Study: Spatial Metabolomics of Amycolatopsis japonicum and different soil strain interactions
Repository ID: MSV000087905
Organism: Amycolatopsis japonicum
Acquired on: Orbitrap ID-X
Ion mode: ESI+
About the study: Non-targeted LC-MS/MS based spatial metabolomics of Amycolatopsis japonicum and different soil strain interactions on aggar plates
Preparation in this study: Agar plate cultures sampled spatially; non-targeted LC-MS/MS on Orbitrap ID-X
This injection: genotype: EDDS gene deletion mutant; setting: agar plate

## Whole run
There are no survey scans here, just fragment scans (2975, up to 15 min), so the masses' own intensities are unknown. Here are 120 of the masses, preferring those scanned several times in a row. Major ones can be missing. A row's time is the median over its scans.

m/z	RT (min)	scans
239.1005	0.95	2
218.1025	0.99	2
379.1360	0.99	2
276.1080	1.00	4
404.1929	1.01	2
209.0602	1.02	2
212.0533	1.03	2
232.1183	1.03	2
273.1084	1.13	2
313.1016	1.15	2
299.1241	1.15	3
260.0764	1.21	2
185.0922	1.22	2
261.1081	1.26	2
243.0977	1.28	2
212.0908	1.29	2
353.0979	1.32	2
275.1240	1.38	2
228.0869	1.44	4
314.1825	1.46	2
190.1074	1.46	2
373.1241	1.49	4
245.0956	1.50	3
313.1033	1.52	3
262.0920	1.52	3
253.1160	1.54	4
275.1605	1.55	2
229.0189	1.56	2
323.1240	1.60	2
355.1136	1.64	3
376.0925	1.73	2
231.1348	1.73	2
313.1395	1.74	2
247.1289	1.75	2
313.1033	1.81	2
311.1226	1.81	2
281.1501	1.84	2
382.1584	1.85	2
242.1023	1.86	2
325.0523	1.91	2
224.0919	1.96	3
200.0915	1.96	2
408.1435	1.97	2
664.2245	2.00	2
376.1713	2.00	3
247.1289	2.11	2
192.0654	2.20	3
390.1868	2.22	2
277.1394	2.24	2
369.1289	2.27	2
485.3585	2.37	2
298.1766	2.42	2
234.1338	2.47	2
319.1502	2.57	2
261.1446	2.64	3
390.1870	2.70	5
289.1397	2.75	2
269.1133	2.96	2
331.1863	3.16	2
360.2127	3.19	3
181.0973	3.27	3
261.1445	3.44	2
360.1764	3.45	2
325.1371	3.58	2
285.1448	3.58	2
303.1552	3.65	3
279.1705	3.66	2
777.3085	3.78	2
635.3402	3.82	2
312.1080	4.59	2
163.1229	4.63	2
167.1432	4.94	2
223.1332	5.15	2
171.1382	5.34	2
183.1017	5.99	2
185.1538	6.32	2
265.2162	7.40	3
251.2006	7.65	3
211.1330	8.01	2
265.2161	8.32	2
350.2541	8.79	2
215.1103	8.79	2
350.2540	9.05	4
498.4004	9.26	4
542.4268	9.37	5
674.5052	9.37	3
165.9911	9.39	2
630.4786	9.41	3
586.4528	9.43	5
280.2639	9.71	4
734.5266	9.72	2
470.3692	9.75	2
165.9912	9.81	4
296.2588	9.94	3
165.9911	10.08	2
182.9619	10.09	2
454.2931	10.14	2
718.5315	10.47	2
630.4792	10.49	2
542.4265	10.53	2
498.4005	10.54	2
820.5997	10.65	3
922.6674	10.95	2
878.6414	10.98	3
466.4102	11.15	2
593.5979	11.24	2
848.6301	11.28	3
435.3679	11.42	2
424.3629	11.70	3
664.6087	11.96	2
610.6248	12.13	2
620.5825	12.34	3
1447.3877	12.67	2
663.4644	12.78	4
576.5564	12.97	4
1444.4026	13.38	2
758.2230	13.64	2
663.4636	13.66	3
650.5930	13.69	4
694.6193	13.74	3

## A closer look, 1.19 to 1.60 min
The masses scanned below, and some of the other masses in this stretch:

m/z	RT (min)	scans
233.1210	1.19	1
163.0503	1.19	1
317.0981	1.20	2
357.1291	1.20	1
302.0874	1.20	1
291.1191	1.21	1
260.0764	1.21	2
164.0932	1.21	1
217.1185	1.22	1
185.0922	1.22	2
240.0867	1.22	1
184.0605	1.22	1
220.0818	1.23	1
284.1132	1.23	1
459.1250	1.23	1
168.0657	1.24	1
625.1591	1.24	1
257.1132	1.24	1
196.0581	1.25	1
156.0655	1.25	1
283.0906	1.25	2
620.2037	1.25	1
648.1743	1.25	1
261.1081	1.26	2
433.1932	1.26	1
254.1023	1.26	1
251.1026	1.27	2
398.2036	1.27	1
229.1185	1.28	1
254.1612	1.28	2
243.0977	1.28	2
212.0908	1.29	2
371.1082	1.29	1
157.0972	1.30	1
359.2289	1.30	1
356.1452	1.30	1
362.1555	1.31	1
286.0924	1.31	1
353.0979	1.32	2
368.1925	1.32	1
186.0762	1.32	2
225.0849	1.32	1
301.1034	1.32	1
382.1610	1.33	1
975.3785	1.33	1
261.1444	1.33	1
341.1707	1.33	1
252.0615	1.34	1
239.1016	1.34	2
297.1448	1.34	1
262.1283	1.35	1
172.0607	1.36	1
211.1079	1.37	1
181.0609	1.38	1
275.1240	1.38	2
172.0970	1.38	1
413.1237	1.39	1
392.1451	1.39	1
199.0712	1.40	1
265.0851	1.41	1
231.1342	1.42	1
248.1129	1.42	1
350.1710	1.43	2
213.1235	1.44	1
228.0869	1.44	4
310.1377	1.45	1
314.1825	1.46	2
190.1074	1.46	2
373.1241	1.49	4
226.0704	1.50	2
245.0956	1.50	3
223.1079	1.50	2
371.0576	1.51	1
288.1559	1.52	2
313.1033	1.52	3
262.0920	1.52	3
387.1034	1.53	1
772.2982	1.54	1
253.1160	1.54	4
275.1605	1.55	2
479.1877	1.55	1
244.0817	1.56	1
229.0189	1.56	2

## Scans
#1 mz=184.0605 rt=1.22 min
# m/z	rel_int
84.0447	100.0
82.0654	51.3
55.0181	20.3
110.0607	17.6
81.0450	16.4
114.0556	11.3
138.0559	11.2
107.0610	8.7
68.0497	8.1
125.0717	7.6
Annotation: Composition C8H10NO4+; not identified further. This scan alone may not settle the call. Estimated probability 0.97.
Peak assignments: 114.0556 C5H8NO2+ | 110.0607 C6H8NO+ | 84.0447 C4H6NO+ | 82.0654 C5H8N+ | 68.0497 C4H6N+ | 55.0181 C3H3O+

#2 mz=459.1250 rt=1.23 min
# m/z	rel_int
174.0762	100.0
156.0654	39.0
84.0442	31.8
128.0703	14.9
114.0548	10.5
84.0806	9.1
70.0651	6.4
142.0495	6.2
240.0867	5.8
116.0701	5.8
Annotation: Formula candidates: C18H23N2O12+, score 0.88. If right, neutral C18H22N2O12, [M+H]+. Under C18H23N2O12+: fragments: 240.0867 C11H14NO5+, 174.0762 C7H12NO4+, 156.0654 C7H10NO3+, 142.0495 C6H8NO3+, 128.0703 C6H10NO2+, 116.0701 C5H10NO2+, 114.0548 C5H8NO2+, 84.0806 C5H10N+, 84.0442 C4H6NO+, 70.0651 C4H8N+.

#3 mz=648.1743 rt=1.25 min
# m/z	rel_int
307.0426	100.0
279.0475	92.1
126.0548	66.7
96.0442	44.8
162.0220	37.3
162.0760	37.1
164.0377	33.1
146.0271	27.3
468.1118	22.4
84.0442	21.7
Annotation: By mass alone: 162.0760 C6H12NO4+, 126.0548 C6H8NO2+, 96.0442 C5H6NO+, 84.0442 C4H6NO+. Possible markers: 84.0442 (glutamate or glutamine fragment).

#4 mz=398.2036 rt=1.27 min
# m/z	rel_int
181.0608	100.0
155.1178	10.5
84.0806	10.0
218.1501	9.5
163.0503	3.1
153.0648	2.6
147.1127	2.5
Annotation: By mass alone: 155.1178 C8H15N2O+, 84.0806 C5H10N+. Formula candidates: C17H28N5O6+, score 0.31.

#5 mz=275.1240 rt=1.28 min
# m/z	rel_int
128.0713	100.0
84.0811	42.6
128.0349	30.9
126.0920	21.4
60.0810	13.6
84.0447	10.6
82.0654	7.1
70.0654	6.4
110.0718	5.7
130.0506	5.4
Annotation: C11H19N2O6+; most likely C11H18N2O6 as [M+H]+. No structure assigned. This scan alone may not settle the call. Estimated probability 0.92.
Peak assignments: 130.0506 C5H8NO3+ | 128.0713 C6H10NO2+ | 128.0349 C5H6NO3+ | 126.0920 C7H12NO+ | 84.0811 C5H10N+ | 84.0447 C4H6NO+ | 82.0654 C5H8N+ | 70.0654 C4H8N+ | 60.0810 C3H10N+

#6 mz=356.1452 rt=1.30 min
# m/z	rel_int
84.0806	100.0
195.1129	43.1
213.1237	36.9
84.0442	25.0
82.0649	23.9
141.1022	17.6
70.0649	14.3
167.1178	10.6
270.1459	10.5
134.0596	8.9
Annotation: Best ion formula, uncertain: C15H22N3O7+. This ion alone may not settle the call. Estimated probability 0.53.
Peak assignments: 270.1459 C14H22O5+• | 213.1237 C10H17N2O3+ | 195.1129 C10H15N2O2+ | 167.1178 C9H15N2O+ | 141.1022 C7H13N2O+ | 134.0596 C8H8NO+ | 84.0806 C5H10N+ | 84.0442 C4H6NO+ | 82.0649 C5H8N+ | 70.0649 C4H8N+

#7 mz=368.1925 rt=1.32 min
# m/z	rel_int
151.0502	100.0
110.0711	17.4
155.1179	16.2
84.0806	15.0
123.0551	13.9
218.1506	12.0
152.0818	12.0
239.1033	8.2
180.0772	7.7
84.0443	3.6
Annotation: By mass alone: 155.1179 C8H15N2O+, 152.0818 C7H10N3O+, 123.0551 C6H7N2O+, 110.0711 C5H8N3+, 84.0806 C5H10N+. Possible markers: 110.0711 (histidine immonium), 84.0806 (lysine or pipecolate immonium).

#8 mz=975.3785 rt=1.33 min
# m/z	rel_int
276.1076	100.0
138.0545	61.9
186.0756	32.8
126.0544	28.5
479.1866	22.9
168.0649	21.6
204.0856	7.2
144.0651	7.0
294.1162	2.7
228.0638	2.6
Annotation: Tentatively CC(=O)NC1C(O)OC(CO)C(OC2OC(CO)C(OC3OC(CO)C(OC4OC(CO)C(O)C(OC(C)C(=O)O)C4NC(C)=O)C(O)C3NC(C)=O)C(OC(C)C(=O)O)C2NC(C)=O)C1O or a related isomer (C38H62N4O25, [M+H]+). Estimated probability 0.50.
Ranked candidates for C38H62N4O25 [M+H]+: CC(=O)NC1C(O)OC(CO)C(OC2OC(CO)C(OC3OC(CO)C(OC4OC(CO)C(O)C(OC(C)C(=O)O)C4NC(C)=O)C(O)C3NC(C)=O)C(OC(C)C(=O)O)C2NC(C)=O)C1O, p=0.31 | opyranose, CC(=O)NC1C(OC2C(CO)OC(OC3C(CO)OC(OC4C(CO)OC(O)C(NC(C)=O)C4OC(C)C(=O)O)C(NC(C)=O)C3O)C(NC(C)=O)C2OC(C)C(=O)O)OC(CO)C(O)C1O, p=0.20 | CC(=O)NC1C(O)OC(CO)C(OC2OC(CO)C(OC3OC(CO)C(OC4OC(CO)C(O)C(OC(=O)C(C)O)C4NC(C)=O)C(O)C3NC(C)=O)C(OC(=O)C(C)O)C2NC(C)=O)C1O, p=0.09 | something else, p=0.40
Peak assignments: 276.1076 C11H18NO7+ | 204.0856 C8H14NO5+ | 186.0756 C8H12NO4+ | 168.0649 C8H10NO3+ | 144.0651 C6H10NO3+ | 138.0545 C7H8NO2+ | 126.0544 C6H8NO2+

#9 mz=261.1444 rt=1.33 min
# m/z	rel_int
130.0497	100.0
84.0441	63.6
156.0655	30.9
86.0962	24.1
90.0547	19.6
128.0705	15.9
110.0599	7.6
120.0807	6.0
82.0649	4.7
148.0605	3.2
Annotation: C11H21N2O5+; most likely C11H20N2O5 as [M+H]+. No structure assigned. Estimated probability 0.96.
Peak assignments: 156.0655 C7H10NO3+ | 130.0497 C5H8NO3+ | 128.0705 C6H10NO2+ | 120.0807 C8H10N+ | 110.0599 C6H8NO+ | 90.0547 C3H8NO2+ | 86.0962 C5H12N+ | 84.0441 C4H6NO+ | 82.0649 C5H8N+

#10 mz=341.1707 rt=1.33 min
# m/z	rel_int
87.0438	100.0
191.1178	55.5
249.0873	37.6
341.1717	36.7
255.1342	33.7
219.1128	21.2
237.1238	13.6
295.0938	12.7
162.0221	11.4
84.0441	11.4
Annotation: By mass alone: 87.0438 C4H7O2+, 84.0441 C4H6NO+. Formula candidates: C16H25N2O6+, score 0.34.

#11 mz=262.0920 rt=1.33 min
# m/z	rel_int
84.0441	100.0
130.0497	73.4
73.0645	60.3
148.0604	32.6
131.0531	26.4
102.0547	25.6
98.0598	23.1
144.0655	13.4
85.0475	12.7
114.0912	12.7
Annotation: Composition C10H16NO7+; not identified further. Estimated probability 0.98. Likely class: Carboxylic acids and derivatives.
Peak assignments: 148.0604 C5H10NO4+ | 144.0655 C6H10NO3+ | 130.0497 C5H8NO3+ | 114.0912 C6H12NO+ | 102.0547 C4H8NO2+ | 98.0598 C5H8NO+ | 84.0441 C4H6NO+ | 73.0645 C4H9O+

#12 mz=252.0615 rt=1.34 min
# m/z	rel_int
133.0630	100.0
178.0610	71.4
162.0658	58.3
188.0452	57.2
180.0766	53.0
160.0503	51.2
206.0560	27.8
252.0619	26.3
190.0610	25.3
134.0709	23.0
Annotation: C10H10N3O5+; most likely C10H9N3O5 as [M+H]+. No structure assigned. Estimated probability 0.97.
Peak assignments: 252.0619 C10H10N3O5+ precursor | 206.0560 C9H8N3O3+ | 190.0610 C9H8N3O2+ | 188.0452 C9H6N3O2+ | 180.0766 C8H10N3O2+ | 178.0610 C8H8N3O2+ | 162.0658 C8H8N3O+ | 160.0503 C8H6N3O+ | 134.0709 C7H8N3+ | 133.0630 C7H7N3+•

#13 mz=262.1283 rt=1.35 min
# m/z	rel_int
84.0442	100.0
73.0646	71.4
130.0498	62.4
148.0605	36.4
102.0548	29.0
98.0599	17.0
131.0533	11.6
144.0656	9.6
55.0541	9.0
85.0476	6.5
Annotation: C11H20NO6+; most likely C11H19NO6 as [M+H]+. No structure assigned. Estimated probability 0.99. Likely class: Carboxylic acids and derivatives.
Peak assignments: 148.0605 C5H10NO4+ | 144.0656 C6H10NO3+ | 130.0498 C5H8NO3+ | 102.0548 C4H8NO2+ | 98.0599 C5H8NO+ | 84.0442 C4H6NO+ | 73.0646 C4H9O+ | 55.0541 C4H7+

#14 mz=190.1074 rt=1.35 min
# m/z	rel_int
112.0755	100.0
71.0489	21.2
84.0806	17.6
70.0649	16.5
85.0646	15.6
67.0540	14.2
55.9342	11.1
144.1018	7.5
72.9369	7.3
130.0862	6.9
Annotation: Composition C8H16NO4+; not identified further. Estimated probability 1.00.
Peak assignments: 144.1018 C7H14NO2+ | 130.0862 C6H12NO2+ | 112.0755 C6H10NO+ | 85.0646 C5H9O+ | 84.0806 C5H10N+ | 71.0489 C4H7O+ | 70.0649 C4H8N+ | 67.0540 C5H7+

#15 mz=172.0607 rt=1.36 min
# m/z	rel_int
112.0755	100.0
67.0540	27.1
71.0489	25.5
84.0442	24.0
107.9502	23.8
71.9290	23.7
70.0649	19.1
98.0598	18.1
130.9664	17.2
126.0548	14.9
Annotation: Composition C7H10NO4+; not identified further. Estimated probability 0.99.
Peak assignments: 126.0548 C6H8NO2+ | 98.0598 C5H8NO+ | 84.0442 C4H6NO+ | 71.0489 C4H7O+ | 70.0649 C4H8N+ | 67.0540 C5H7+

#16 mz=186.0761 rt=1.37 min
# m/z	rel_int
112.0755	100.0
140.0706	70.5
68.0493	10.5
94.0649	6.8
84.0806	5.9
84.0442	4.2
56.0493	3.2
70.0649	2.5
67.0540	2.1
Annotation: Composition C8H12NO4+; not identified further. Estimated probability 1.00.
Peak assignments: 140.0706 C7H10NO2+ | 112.0755 C6H10NO+ | 94.0649 C6H8N+ | 84.0806 C5H10N+ | 84.0442 C4H6NO+ | 68.0493 C4H6N+

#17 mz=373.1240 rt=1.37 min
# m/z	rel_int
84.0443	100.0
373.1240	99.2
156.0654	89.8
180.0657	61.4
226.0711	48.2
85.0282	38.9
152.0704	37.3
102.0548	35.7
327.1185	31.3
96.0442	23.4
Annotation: C15H21N2O9+; most likely C15H20N2O9 as [M+H]+. No structure assigned. Estimated probability 0.75.
Peak assignments: 373.1240 C15H21N2O9+ precursor | 327.1185 C14H19N2O7+ | 226.0711 C10H12NO5+ | 180.0657 C9H10NO3+ | 156.0654 C7H10NO3+ | 152.0704 C8H10NO2+ | 102.0548 C4H8NO2+ | 96.0442 C5H6NO+ | 85.0282 C4H5O2+ | 84.0443 C4H6NO+

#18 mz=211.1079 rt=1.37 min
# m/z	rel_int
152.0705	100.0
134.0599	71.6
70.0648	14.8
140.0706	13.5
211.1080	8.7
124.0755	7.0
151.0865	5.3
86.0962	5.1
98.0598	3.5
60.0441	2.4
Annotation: Composition C10H15N2O3+; not identified further. Estimated probability 1.00.
Peak assignments: 211.1080 C10H15N2O3+ precursor | 152.0705 C8H10NO2+ | 151.0865 C8H11N2O+ | 140.0706 C7H10NO2+ | 134.0599 C8H8NO+ | 124.0755 C7H10NO+ | 86.0962 C5H12N+ | 70.0648 C4H8N+

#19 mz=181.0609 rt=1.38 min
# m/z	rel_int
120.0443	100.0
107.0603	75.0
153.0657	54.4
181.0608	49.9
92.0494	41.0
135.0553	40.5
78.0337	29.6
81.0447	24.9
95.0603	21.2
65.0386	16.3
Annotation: Composition C8H9N2O3+; not identified further. Possibly formed in the source. Estimated probability 0.98.
Peak assignments: 181.0608 C8H9N2O3+ precursor | 153.0657 C7H9N2O2+ | 135.0553 C7H7N2O+ | 120.0443 C7H6NO+ | 107.0603 C6H7N2+ | 95.0603 C5H7N2+ | 92.0494 C6H6N+ | 81.0447 C4H5N2+ | 78.0337 C5H4N+ | 65.0386 C5H5+

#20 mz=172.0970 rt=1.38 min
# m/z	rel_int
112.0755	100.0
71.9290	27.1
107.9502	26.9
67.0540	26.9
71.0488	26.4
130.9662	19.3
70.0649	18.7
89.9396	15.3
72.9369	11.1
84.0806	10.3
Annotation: Composition C8H14NO3+; not identified further. Estimated probability 0.97.
Peak assignments: 112.0755 C6H10NO+ | 84.0806 C5H10N+ | 71.0488 C4H7O+ | 70.0649 C4H8N+ | 67.0540 C5H7+

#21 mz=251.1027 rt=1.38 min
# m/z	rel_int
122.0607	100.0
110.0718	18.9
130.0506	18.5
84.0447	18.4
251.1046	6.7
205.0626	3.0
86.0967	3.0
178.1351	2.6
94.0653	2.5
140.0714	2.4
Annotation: Best ion formula, uncertain: C12H15N2O4+. Estimated probability 0.51.
Peak assignments: 251.1046 C12H15N2O4+ precursor | 130.0506 C5H8NO3+ | 122.0607 C7H8NO+ | 84.0447 C4H6NO+

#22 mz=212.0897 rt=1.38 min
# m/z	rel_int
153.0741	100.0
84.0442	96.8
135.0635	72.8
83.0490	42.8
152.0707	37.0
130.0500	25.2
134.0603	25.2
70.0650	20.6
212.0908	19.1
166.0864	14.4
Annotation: C8H15NNaO4+; most likely C8H15NO4 as [M+Na]+. No structure assigned. This ion alone may not settle the call. Estimated probability 0.90.
Peak assignments: 212.0908 C8H15NNaO4+ precursor | 152.0707 C8H10NO2+ | 134.0603 C8H8NO+ | 130.0500 C5H8NO3+ | 84.0442 C4H6NO+ | 83.0490 C5H7O+ | 70.0650 C4H8N+

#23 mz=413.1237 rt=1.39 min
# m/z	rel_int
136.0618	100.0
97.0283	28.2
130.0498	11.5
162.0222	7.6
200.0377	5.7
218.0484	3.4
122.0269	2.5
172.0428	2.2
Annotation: C15H21N6O6S+; most likely C15H20N6O6S as [M+H]+. No structure assigned. Estimated probability 0.99. Likely class: 5'-deoxyribonucleosides.
Ranked candidates for C15H20N6O6S [M+H]+: CC(=O)NC(CSCC1OC(n2cnc3c(N)ncnc32)C(O)C1O)C(=O)O (in silico), p=0.22 | something else, p=0.78
Peak assignments: 200.0377 C8H10NO3S+ | 162.0222 C5H8NO3S+ | 136.0618 C5H6N5+ | 130.0498 C5H8NO3+ | 97.0283 C5H5O2+

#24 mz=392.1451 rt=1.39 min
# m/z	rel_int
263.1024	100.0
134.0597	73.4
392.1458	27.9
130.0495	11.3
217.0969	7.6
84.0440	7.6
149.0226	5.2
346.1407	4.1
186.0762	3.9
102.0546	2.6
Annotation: C18H22N3O7+ fits the precursor's mass; [M+H]+ of C18H21N3O7. Structure not assigned.
Peak assignments: 392.1458 C18H22N3O7+ precursor | 263.1024 C13H15N2O4+ | 217.0969 C12H13N2O2+ | 149.0226 C8H5O3+ | 134.0597 C8H8NO+ | 130.0495 C5H8NO3+ | 84.0440 C4H6NO+

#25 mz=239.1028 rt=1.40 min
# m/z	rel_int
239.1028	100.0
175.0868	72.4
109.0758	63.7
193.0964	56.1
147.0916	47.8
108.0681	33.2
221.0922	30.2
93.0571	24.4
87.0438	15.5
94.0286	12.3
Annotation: C11H15N2O4+; most likely C11H14N2O4 as [M+H]+. No structure assigned. Estimated probability 0.95. Likely class: Carboxylic acids and derivatives.
Peak assignments: 239.1028 C11H15N2O4+ precursor | 221.0922 C11H13N2O3+ | 193.0964 C10H13N2O2+ | 175.0868 C10H11N2O+ | 147.0916 C9H11N2+ | 109.0758 C6H9N2+ | 108.0681 C6H8N2+• | 94.0286 C5H4NO+ | 93.0571 C6H7N+• | 87.0438 C4H7O2+

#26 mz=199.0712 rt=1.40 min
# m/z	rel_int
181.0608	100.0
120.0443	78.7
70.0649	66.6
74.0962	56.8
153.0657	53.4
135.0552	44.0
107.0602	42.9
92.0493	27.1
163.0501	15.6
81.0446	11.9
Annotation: Best ion formula, uncertain: C8H11N2O4+. Estimated probability 0.77.
Peak assignments: 181.0608 C8H9N2O3+ | 163.0501 C8H7N2O2+ | 153.0657 C7H9N2O2+ | 135.0552 C7H7N2O+ | 120.0443 C7H6NO+ | 107.0602 C6H7N2+ | 92.0493 C6H6N+ | 81.0446 C4H5N2+ | 70.0649 C4H8N+

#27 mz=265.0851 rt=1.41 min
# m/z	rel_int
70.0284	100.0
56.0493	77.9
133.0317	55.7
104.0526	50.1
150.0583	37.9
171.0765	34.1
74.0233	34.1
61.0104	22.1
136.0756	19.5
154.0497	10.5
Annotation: Likely CSCCC(NC(=O)CC(N)C(=O)O)C(=O)O (C9H16N2O5S, [M+H]+). Estimated probability 0.77.
Ranked candidates for C9H16N2O5S [M+H]+: CSCCC(NC(=O)CC(N)C(=O)O)C(=O)O, p=0.77 | something else, p=0.23
Peak assignments: 171.0765 C7H11N2O3+ | 154.0497 C7H8NO3+ | 150.0583 C5H12NO2S+ from *NC(CCSC)C(=O)O | 136.0756 C8H10NO+ | 133.0317 C5H9O2S+ from *C(CCSC)C(=O)O | 104.0526 C4H10NS+ | 74.0233 C2H4NO2+ | 70.0284 C3H4NO+ | 61.0104 C2H5S+ | 56.0493 C3H6N+

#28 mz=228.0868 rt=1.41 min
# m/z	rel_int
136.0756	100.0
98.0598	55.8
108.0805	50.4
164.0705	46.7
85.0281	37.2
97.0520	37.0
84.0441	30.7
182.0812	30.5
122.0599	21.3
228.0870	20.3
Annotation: Composition C10H14NO5+; not identified further. Estimated probability 1.00. Likely class: Carboxylic acids and derivatives.
Peak assignments: 228.0870 C10H14NO5+ precursor | 182.0812 C9H12NO3+ | 164.0705 C9H10NO2+ | 136.0756 C8H10NO+ | 122.0599 C7H8NO+ | 108.0805 C7H10N+ | 98.0598 C5H8NO+ | 85.0281 C4H5O2+ | 84.0441 C4H6NO+

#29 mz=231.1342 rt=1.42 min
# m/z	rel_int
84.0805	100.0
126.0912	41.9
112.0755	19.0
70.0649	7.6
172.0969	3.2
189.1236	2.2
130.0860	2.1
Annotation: C10H19N2O4+; most likely C10H18N2O4 as [M+H]+. No structure assigned. Estimated probability 0.98. Likely class: Carboxylic acids and derivatives.
Ranked candidates for C10H18N2O4 [M+H]+: N,N'-Diacetyl-lysine, CC(=O)NCCCCC(NC(C)=O)C(=O)O, p=0.43 | something else, p=0.57
Peak assignments: 126.0912 C7H12NO+ | 112.0755 C6H10NO+ | 84.0805 C5H10N+ | 70.0649 C4H8N+

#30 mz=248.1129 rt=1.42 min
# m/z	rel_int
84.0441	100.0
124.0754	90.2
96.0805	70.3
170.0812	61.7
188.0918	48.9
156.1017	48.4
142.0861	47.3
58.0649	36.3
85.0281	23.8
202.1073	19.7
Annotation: C10H18NO6+; most likely C10H17NO6 as [M+H]+. No structure assigned. Estimated probability 1.00. Likely class: Carboxylic acids and derivatives.
Ranked candidates for C10H17NO6 [M+H]+: CCC(NC(CCC(=O)O)C(=O)O)C(=O)OC (in silico), p=0.19 | something else, p=0.81
Peak assignments: 202.1073 C9H16NO4+ | 188.0918 C8H14NO4+ | 170.0812 C8H12NO3+ | 156.1017 C8H14NO2+ | 142.0861 C7H12NO2+ | 124.0754 C7H10NO+ | 96.0805 C6H10N+ | 85.0281 C4H5O2+ | 84.0441 C4H6NO+ | 58.0649 C3H8N+

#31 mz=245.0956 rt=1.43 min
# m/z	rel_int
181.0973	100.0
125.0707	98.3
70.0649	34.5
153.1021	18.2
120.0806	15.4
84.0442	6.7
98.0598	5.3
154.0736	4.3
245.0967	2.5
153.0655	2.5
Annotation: C10H17N2O3S+; most likely C10H16N2O3S as [M+H]+. No structure assigned. Estimated probability 0.95.
Ranked candidates for C10H16N2O3S [M+H]+: Cyclo(L-Pro-OMet), C[S+]([O-])CCC1NC(=O)C2CCCN2C1=O, p=0.49 | something else, p=0.51
Peak assignments: 245.0967 C10H17N2O3S+ precursor | 181.0973 C9H13N2O2+ | 153.1021 C8H13N2O+ | 125.0707 C6H9N2O+ | 120.0806 C8H10N+ | 98.0598 C5H8NO+ | 84.0442 C4H6NO+ | 70.0649 C4H8N+

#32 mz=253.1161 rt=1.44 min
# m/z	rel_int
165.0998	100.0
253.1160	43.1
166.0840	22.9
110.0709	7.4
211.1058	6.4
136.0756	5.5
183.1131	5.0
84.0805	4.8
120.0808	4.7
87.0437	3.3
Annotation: Likely N,N'-Diacetyl-lysine, CC(=O)NCCCCC(NC(C)=O)C(=O)O (C10H18N2O4, [M+Na]+). Estimated probability 0.79. Likely class: Carboxylic acids and derivatives.
Ranked candidates for C10H18N2O4 [M+Na]+: N,N'-Diacetyl-lysine, CC(=O)NCCCCC(NC(C)=O)C(=O)O, p=0.79 | something else, p=0.21
Peak assignments: 253.1160 C10H18N2NaO4+ precursor | 211.1058 C8H16N2NaO3+ | 183.1131 C9H15N2O2+ | 166.0840 C7H13NNaO2+ | 165.0998 C7H14N2NaO+ | 136.0756 C8H10NO+ | 120.0808 C8H10N+ | 84.0805 C5H10N+

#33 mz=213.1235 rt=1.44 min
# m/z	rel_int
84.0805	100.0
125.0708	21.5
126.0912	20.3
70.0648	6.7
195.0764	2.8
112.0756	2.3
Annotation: C10H17N2O3+; most likely C10H16N2O3 as [M+H]+. No structure assigned. Estimated probability 0.73.
Peak assignments: 126.0912 C7H12NO+ | 125.0708 C6H9N2O+ | 84.0805 C5H10N+ | 70.0648 C4H8N+

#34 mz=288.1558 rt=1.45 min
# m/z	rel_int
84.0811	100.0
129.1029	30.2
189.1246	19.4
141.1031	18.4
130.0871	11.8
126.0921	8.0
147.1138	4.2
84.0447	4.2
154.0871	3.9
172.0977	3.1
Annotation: C12H22N3O5+; most likely C12H21N3O5 as [M+H]+. No structure assigned. Estimated probability 0.92. Likely class: Carboxylic acids and derivatives. This scan alone may not settle the call.
Ranked candidates for C12H21N3O5 [M+H]+: CC(=O)NCCCCC(NC(=O)CNC(C)=O)C(=O)O (in silico), p=0.16 | something else, p=0.84
Peak assignments: 130.0871 C6H12NO2+ | 129.1029 C6H13N2O+ | 126.0921 C7H12NO+ | 84.0811 C5H10N+ | 84.0447 C4H6NO+

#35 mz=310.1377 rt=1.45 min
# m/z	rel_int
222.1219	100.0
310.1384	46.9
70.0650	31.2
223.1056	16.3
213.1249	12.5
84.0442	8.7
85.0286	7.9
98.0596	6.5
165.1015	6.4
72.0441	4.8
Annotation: Elutes with scan 34, and the two masses fit one molecule, C12H21N3O5, as [M+H]+ there and [M+Na]+ here. So this ion is probably C12H21N3NaO5+.
Ranked candidates for C12H21N3O5 [M+Na]+: CC(=O)NCCCCC(NC(=O)CNC(C)=O)C(=O)O (in silico), p=0.12 | something else, p=0.88
Peak assignments: 310.1384 C12H21N3NaO5+ precursor | 223.1056 C9H16N2NaO3+ | 165.1015 C9H13N2O+ | 98.0596 C5H8NO+ | 85.0286 C4H5O2+ | 84.0442 C4H6NO+ | 72.0441 C3H6NO+ | 70.0650 C4H8N+

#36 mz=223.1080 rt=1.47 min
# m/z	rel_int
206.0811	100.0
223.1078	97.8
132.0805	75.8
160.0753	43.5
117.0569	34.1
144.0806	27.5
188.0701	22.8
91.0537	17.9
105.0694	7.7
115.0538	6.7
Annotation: Composition C11H15N2O3+; not identified further. Estimated probability 1.00.
Peak assignments: 223.1078 C11H15N2O3+ precursor | 206.0811 C11H12NO3+ | 188.0701 C11H10NO2+ | 160.0753 C10H10NO+ | 144.0806 C10H10N+ | 132.0805 C9H10N+ | 117.0569 C8H7N+• | 115.0538 C9H7+ | 105.0694 C8H9+ | 91.0537 C7H7+

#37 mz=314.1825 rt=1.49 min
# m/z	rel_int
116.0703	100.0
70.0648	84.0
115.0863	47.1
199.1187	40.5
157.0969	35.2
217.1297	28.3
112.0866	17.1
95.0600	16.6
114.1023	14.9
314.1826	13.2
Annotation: C13H24N5O4+; most likely C13H23N5O4 as [M+H]+. No structure assigned. Estimated probability 0.99.
Ranked candidates for C13H23N5O4 [M+H]+: CC(=O)NC(CCCNC(=N)N)C(=O)N1CCCC1C(=O)O (in silico), p=0.21 | something else, p=0.79
Peak assignments: 314.1826 C13H24N5O4+ precursor | 217.1297 C8H17N4O3+ | 199.1187 C8H15N4O2+ | 157.0969 C7H13N2O2+ | 116.0703 C5H10NO2+ | 115.0863 C5H11N2O+ | 114.1023 C5H12N3+ | 112.0866 C5H10N3+ | 95.0600 C5H7N2+ | 70.0648 C4H8N+

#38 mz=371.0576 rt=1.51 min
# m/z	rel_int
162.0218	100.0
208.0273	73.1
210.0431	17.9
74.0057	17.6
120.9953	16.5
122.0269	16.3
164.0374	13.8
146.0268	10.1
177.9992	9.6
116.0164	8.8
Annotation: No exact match. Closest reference: N,N'-Diacetyl-L-cystine, CC(=O)NC(CSSCC(NC(C)=O)C(=O)O)C(=O)O ([M+H]+ 325.0523), shifted by +46.0055 (+CH2O2). Ion C11H19N2O8S2+, neutral C11H18N2O8S2. The formula is firmer than the structure.
Peak assignments: 210.0431 C6H12NO5S+ | 208.0273 C6H10NO5S+ | 177.9992 C5H8NO2S2+ | 164.0374 C5H10NO3S+ | 162.0218 C5H8NO3S+ | 146.0268 C5H8NO2S+ | 122.0269 C3H8NO2S+ | 120.9953 C3H5O3S+ | 116.0164 C4H6NOS+ | 74.0057 C2H4NS+

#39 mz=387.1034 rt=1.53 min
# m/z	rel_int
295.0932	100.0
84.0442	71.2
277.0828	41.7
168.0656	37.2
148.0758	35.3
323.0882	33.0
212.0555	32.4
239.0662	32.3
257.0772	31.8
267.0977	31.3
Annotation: Composition C15H19N2O10+; not identified further. Estimated probability 0.91.
Peak assignments: 267.0977 C12H15N2O5+ | 257.0772 C10H13N2O6+ | 239.0662 C10H11N2O5+ | 212.0555 C9H10NO5+ | 168.0656 C8H10NO3+ | 148.0758 C9H10NO+ | 84.0442 C4H6NO+

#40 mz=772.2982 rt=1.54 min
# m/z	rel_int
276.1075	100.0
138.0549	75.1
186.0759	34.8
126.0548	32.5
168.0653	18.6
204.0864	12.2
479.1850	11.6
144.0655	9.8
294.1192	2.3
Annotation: C30H50N3O20+; most likely C30H49N3O20 as [M+H]+. No structure assigned. Estimated probability 0.85. Likely class: Organooxygen compounds.
Ranked candidates for C30H49N3O20 [M+H]+: CC(=O)NC1C(OC2C(CO)OC(O)C(NC(C)=O)C2OC(C)C(=O)O)OC(CO)C(OC2OC(CO)C(O)C(OC(C)C(=O)O)C2NC(C)=O)C1O, p=0.47 | CC(=O)NC1C(OC2C(CO)OC(OC3C(CO)OC(O)C(NC(C)=O)C3OC(C)C(=O)O)C(NC(C)=O)C2OC(C)C(=O)O)OC(CO)C(O)C1O (in silico), p=0.04 | something else, p=0.49
Peak assignments: 479.1850 C19H31N2O12+ | 276.1075 C11H18NO7+ | 204.0864 C8H14NO5+ | 186.0759 C8H12NO4+ | 168.0653 C8H10NO3+ | 144.0655 C6H10NO3+ | 138.0549 C7H8NO2+ | 126.0548 C6H8NO2+

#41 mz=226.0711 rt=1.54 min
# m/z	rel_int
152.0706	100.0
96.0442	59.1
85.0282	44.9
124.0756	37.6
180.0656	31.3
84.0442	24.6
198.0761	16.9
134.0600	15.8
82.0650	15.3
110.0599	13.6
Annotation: Composition C10H12NO5+; not identified further. Estimated probability 1.00. Likely class: Carboxylic acids and derivatives.
Peak assignments: 198.0761 C9H12NO4+ | 180.0656 C9H10NO3+ | 152.0706 C8H10NO2+ | 134.0600 C8H8NO+ | 124.0756 C7H10NO+ | 110.0599 C6H8NO+ | 96.0442 C5H6NO+ | 85.0282 C4H5O2+ | 84.0442 C4H6NO+ | 82.0650 C5H8N+

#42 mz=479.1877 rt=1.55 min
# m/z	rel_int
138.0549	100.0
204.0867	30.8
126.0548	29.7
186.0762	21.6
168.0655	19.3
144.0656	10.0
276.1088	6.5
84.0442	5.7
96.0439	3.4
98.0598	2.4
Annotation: [M+H-H2O]+ of C19H32N2O13; probably (NAG)(NAM)-None, CC(=O)NC1C(OC2C(CO)OC(O)C(NC(C)=O)C2OC(C)C(=O)O)OC(CO)C(O)C1O or a near isomer. Estimated probability 0.82.
Ranked candidates: (NAG)(NAM)-None, CC(=O)NC1C(OC2C(CO)OC(O)C(NC(C)=O)C2OC(C)C(=O)O)OC(CO)C(O)C1O as [M+H-H2O]+, p=0.48 | (NAG)(anNAM)-None, CC(=O)NC1C(OC2C3COC(O3)C(NC(C)=O)C2OC(C)C(=O)O)OC(CO)C(O)C1O as [M+H]+, p=0.07 | beta-MurNAc-(1->4)-GlcpNAc, CC(=O)NC1C(O)OC(CO)C(OC2OC(CO)C(O)C(OC(C)C(=O)O)C2NC(C)=O)C1O as [M+H-H2O]+, p=0.07 | CC(=O)NC1C(OC(=O)C(C)OC2C(O)C(CO)OC(O)C2NC(C)=O)OC(CO)C(O)C1O as [M+H-H2O]+, p=0.03 | something else, p=0.35
Peak assignments: 204.0867 C8H14NO5+ | 186.0762 C8H12NO4+ | 168.0655 C8H10NO3+ | 144.0656 C6H10NO3+ | 138.0549 C7H8NO2+ | 126.0548 C6H8NO2+ | 84.0442 C4H6NO+

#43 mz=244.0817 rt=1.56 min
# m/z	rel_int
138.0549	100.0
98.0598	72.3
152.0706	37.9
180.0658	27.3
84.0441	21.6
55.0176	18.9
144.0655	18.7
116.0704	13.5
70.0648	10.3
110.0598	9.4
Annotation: [M+H-H2O]+ of C10H15NO7; best candidate, uncertain: 2-(3-carboxypropanoylamino)hexanedioic acid, O=C(O)CCCC(NC(=O)CCC(=O)O)C(=O)O. Estimated probability 0.60. Likely class: Carboxylic acids and derivatives.
Ranked candidates: 2-(3-carboxypropanoylamino)hexanedioic acid, O=C(O)CCCC(NC(=O)CCC(=O)O)C(=O)O as [M+H-H2O]+, p=0.60 | 2-(2,5-dioxopyrrolidin-1-yl)hexanedioic acid, O=C(O)CCCC(C(=O)O)N1C(=O)CCC1=O as [M+H]+, p=0.04 | something else, p=0.36
Peak assignments: 180.0658 C9H10NO3+ | 152.0706 C8H10NO2+ | 144.0655 C6H10NO3+ | 138.0549 C7H8NO2+ | 116.0704 C5H10NO2+ | 110.0598 C6H8NO+ | 98.0598 C5H8NO+ | 84.0441 C4H6NO+ | 70.0648 C4H8N+ | 55.0176 C3H3O+

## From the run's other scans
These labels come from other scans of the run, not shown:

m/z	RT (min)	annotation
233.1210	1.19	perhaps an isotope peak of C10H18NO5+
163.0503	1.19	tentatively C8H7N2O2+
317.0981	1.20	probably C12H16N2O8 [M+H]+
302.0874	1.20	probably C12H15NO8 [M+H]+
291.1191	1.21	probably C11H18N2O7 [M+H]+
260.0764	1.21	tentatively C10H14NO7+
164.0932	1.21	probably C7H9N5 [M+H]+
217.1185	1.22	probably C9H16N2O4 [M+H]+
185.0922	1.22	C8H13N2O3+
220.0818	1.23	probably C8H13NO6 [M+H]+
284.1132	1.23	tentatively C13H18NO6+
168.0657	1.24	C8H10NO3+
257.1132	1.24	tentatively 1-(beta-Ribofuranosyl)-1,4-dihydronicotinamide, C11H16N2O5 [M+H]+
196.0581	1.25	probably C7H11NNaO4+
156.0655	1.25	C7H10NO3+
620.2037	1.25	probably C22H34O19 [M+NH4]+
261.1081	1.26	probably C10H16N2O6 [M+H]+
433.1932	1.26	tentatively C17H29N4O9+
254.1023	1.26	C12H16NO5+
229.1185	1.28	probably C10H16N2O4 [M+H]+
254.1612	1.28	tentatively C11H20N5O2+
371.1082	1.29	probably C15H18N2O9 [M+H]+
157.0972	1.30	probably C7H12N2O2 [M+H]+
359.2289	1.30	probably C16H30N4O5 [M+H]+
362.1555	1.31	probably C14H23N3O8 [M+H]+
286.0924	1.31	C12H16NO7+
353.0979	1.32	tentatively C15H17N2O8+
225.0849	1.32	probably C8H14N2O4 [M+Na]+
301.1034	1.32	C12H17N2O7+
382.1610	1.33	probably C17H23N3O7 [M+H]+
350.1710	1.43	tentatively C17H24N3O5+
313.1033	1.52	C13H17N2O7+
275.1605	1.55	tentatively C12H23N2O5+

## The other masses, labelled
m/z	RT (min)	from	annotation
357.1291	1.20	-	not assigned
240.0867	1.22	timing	probably [M+H-NH3]+ of the molecule that gives 257.1132 (C11H16N2O5)
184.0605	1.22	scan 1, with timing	probably [M+H-2H2O]+ of the molecule that gives 220.0818 (C8H13NO6)
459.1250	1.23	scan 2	not assigned
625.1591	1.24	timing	probably [M+Na]+ of the molecule that gives 620.2037 (C22H34O19)
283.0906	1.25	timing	probably [M+Na]+ of the molecule that gives 261.1081 (C10H16N2O6)
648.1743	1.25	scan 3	not assigned
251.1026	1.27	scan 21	tentatively C12H15N2O4+
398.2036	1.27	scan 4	not assigned
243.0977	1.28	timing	probably [M+H-H2O]+ of the molecule that gives 261.1081 (C10H16N2O6)
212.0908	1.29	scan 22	probably C8H15NO4 [M+Na]+
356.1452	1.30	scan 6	tentatively C15H22N3O7+
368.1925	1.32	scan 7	not assigned
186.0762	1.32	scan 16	C8H12NO4+
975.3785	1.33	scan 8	tentatively CC(=O)NC1C(O)OC(CO)C(OC2OC(CO)C(OC3OC(CO)C(OC4OC(CO)C(O)C(OC(C)C(=O)O)C4NC(C)=O)C(O)C3NC(C)=O)C(OC(C)C(=O)O)C2NC(C)=O)C1O or an isomer, C38H62N4O25 [M+H]+
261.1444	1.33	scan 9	probably C11H20N2O5 [M+H]+
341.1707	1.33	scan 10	not assigned
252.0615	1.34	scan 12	probably C10H9N3O5 [M+H]+
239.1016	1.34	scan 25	probably C11H14N2O4 [M+H]+
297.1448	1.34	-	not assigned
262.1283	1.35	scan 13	probably C11H19NO6 [M+H]+
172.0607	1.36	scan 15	C7H10NO4+
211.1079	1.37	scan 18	C10H15N2O3+
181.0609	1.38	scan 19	C8H9N2O3+
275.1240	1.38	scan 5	probably C11H18N2O6 [M+H]+
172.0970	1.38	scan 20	C8H14NO3+
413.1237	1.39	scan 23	probably C15H20N6O6S [M+H]+
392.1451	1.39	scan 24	probably C18H21N3O7 [M+H]+
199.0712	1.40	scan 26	tentatively C8H11N2O4+
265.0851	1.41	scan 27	likely CSCCC(NC(=O)CC(N)C(=O)O)C(=O)O, C9H16N2O5S [M+H]+
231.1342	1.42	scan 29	probably C10H18N2O4 [M+H]+
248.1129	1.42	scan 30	probably C10H17NO6 [M+H]+
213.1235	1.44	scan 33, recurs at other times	probably C10H16N2O3 [M+H]+ (perhaps background, or a peak's tail)
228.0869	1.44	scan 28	C10H14NO5+
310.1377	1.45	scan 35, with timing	probably [M+Na]+ of the molecule that gives 288.1559 (C12H21N3O5)
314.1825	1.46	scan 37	probably C13H23N5O4 [M+H]+
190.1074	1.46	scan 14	C8H16NO4+
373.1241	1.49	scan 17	probably C15H20N2O9 [M+H]+
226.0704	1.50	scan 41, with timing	probably [M+H-2H2O]+ of the molecule that gives 244.0817 (tentatively 2-(3-carboxypropanoylamino)hexanedioic acid)
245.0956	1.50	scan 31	probably C10H16N2O3S [M+H]+
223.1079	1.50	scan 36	C11H15N2O3+
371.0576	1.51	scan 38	probably C11H18N2O8S2 [M+H]+
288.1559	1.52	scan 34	probably C12H21N3O5 [M+H]+
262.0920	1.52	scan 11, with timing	probably [M+H]+ of the molecule that gives 244.0817 (tentatively 2-(3-carboxypropanoylamino)hexanedioic acid)
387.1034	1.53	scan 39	C15H19N2O10+
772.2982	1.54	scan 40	probably C30H49N3O20 [M+H]+
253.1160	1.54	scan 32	likely N,N'-Diacetyl-lysine, C10H18N2O4 [M+Na]+
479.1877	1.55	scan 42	likely (NAG)(NAM)-None or an isomer, C19H32N2O13 [M+H-H2O]+
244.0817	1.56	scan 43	tentatively 2-(3-carboxypropanoylamino)hexanedioic acid, C10H15NO7 [M+H-H2O]+
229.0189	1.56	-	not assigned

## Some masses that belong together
- At 1.23 min, 2 masses probably come from one molecule, C8H13NO6: 220.0818 [M+H]+ and 184.0605 [M+H-2H2O]+.
- At 1.24 min, 2 masses probably come from one molecule, tentatively 1-(beta-Ribofuranosyl)-1,4-dihydronicotinamide (C11H16N2O5): 257.1132 [M+H]+ and 240.0867 [M+H-NH3]+.
- At 1.25 min, 2 masses probably come from one molecule, C22H34O19: 620.2037 [M+NH4]+ and 625.1591 [M+Na]+.
- At 1.26 min, 3 masses probably come from one molecule, C10H16N2O6: 261.1081 [M+H]+, 283.0906 [M+Na]+ and 243.0977 [M+H-H2O]+.
- At 1.52 min, 2 masses probably come from one molecule, C12H21N3O5: 288.1559 [M+H]+ and 310.1377 [M+Na]+.
- At 1.56 min, 3 masses probably come from one molecule, tentatively 2-(3-carboxypropanoylamino)hexanedioic acid (C10H15NO7): 244.0817 [M+H-H2O]+, 262.0920 [M+H]+ and 226.0704 [M+H-2H2O]+.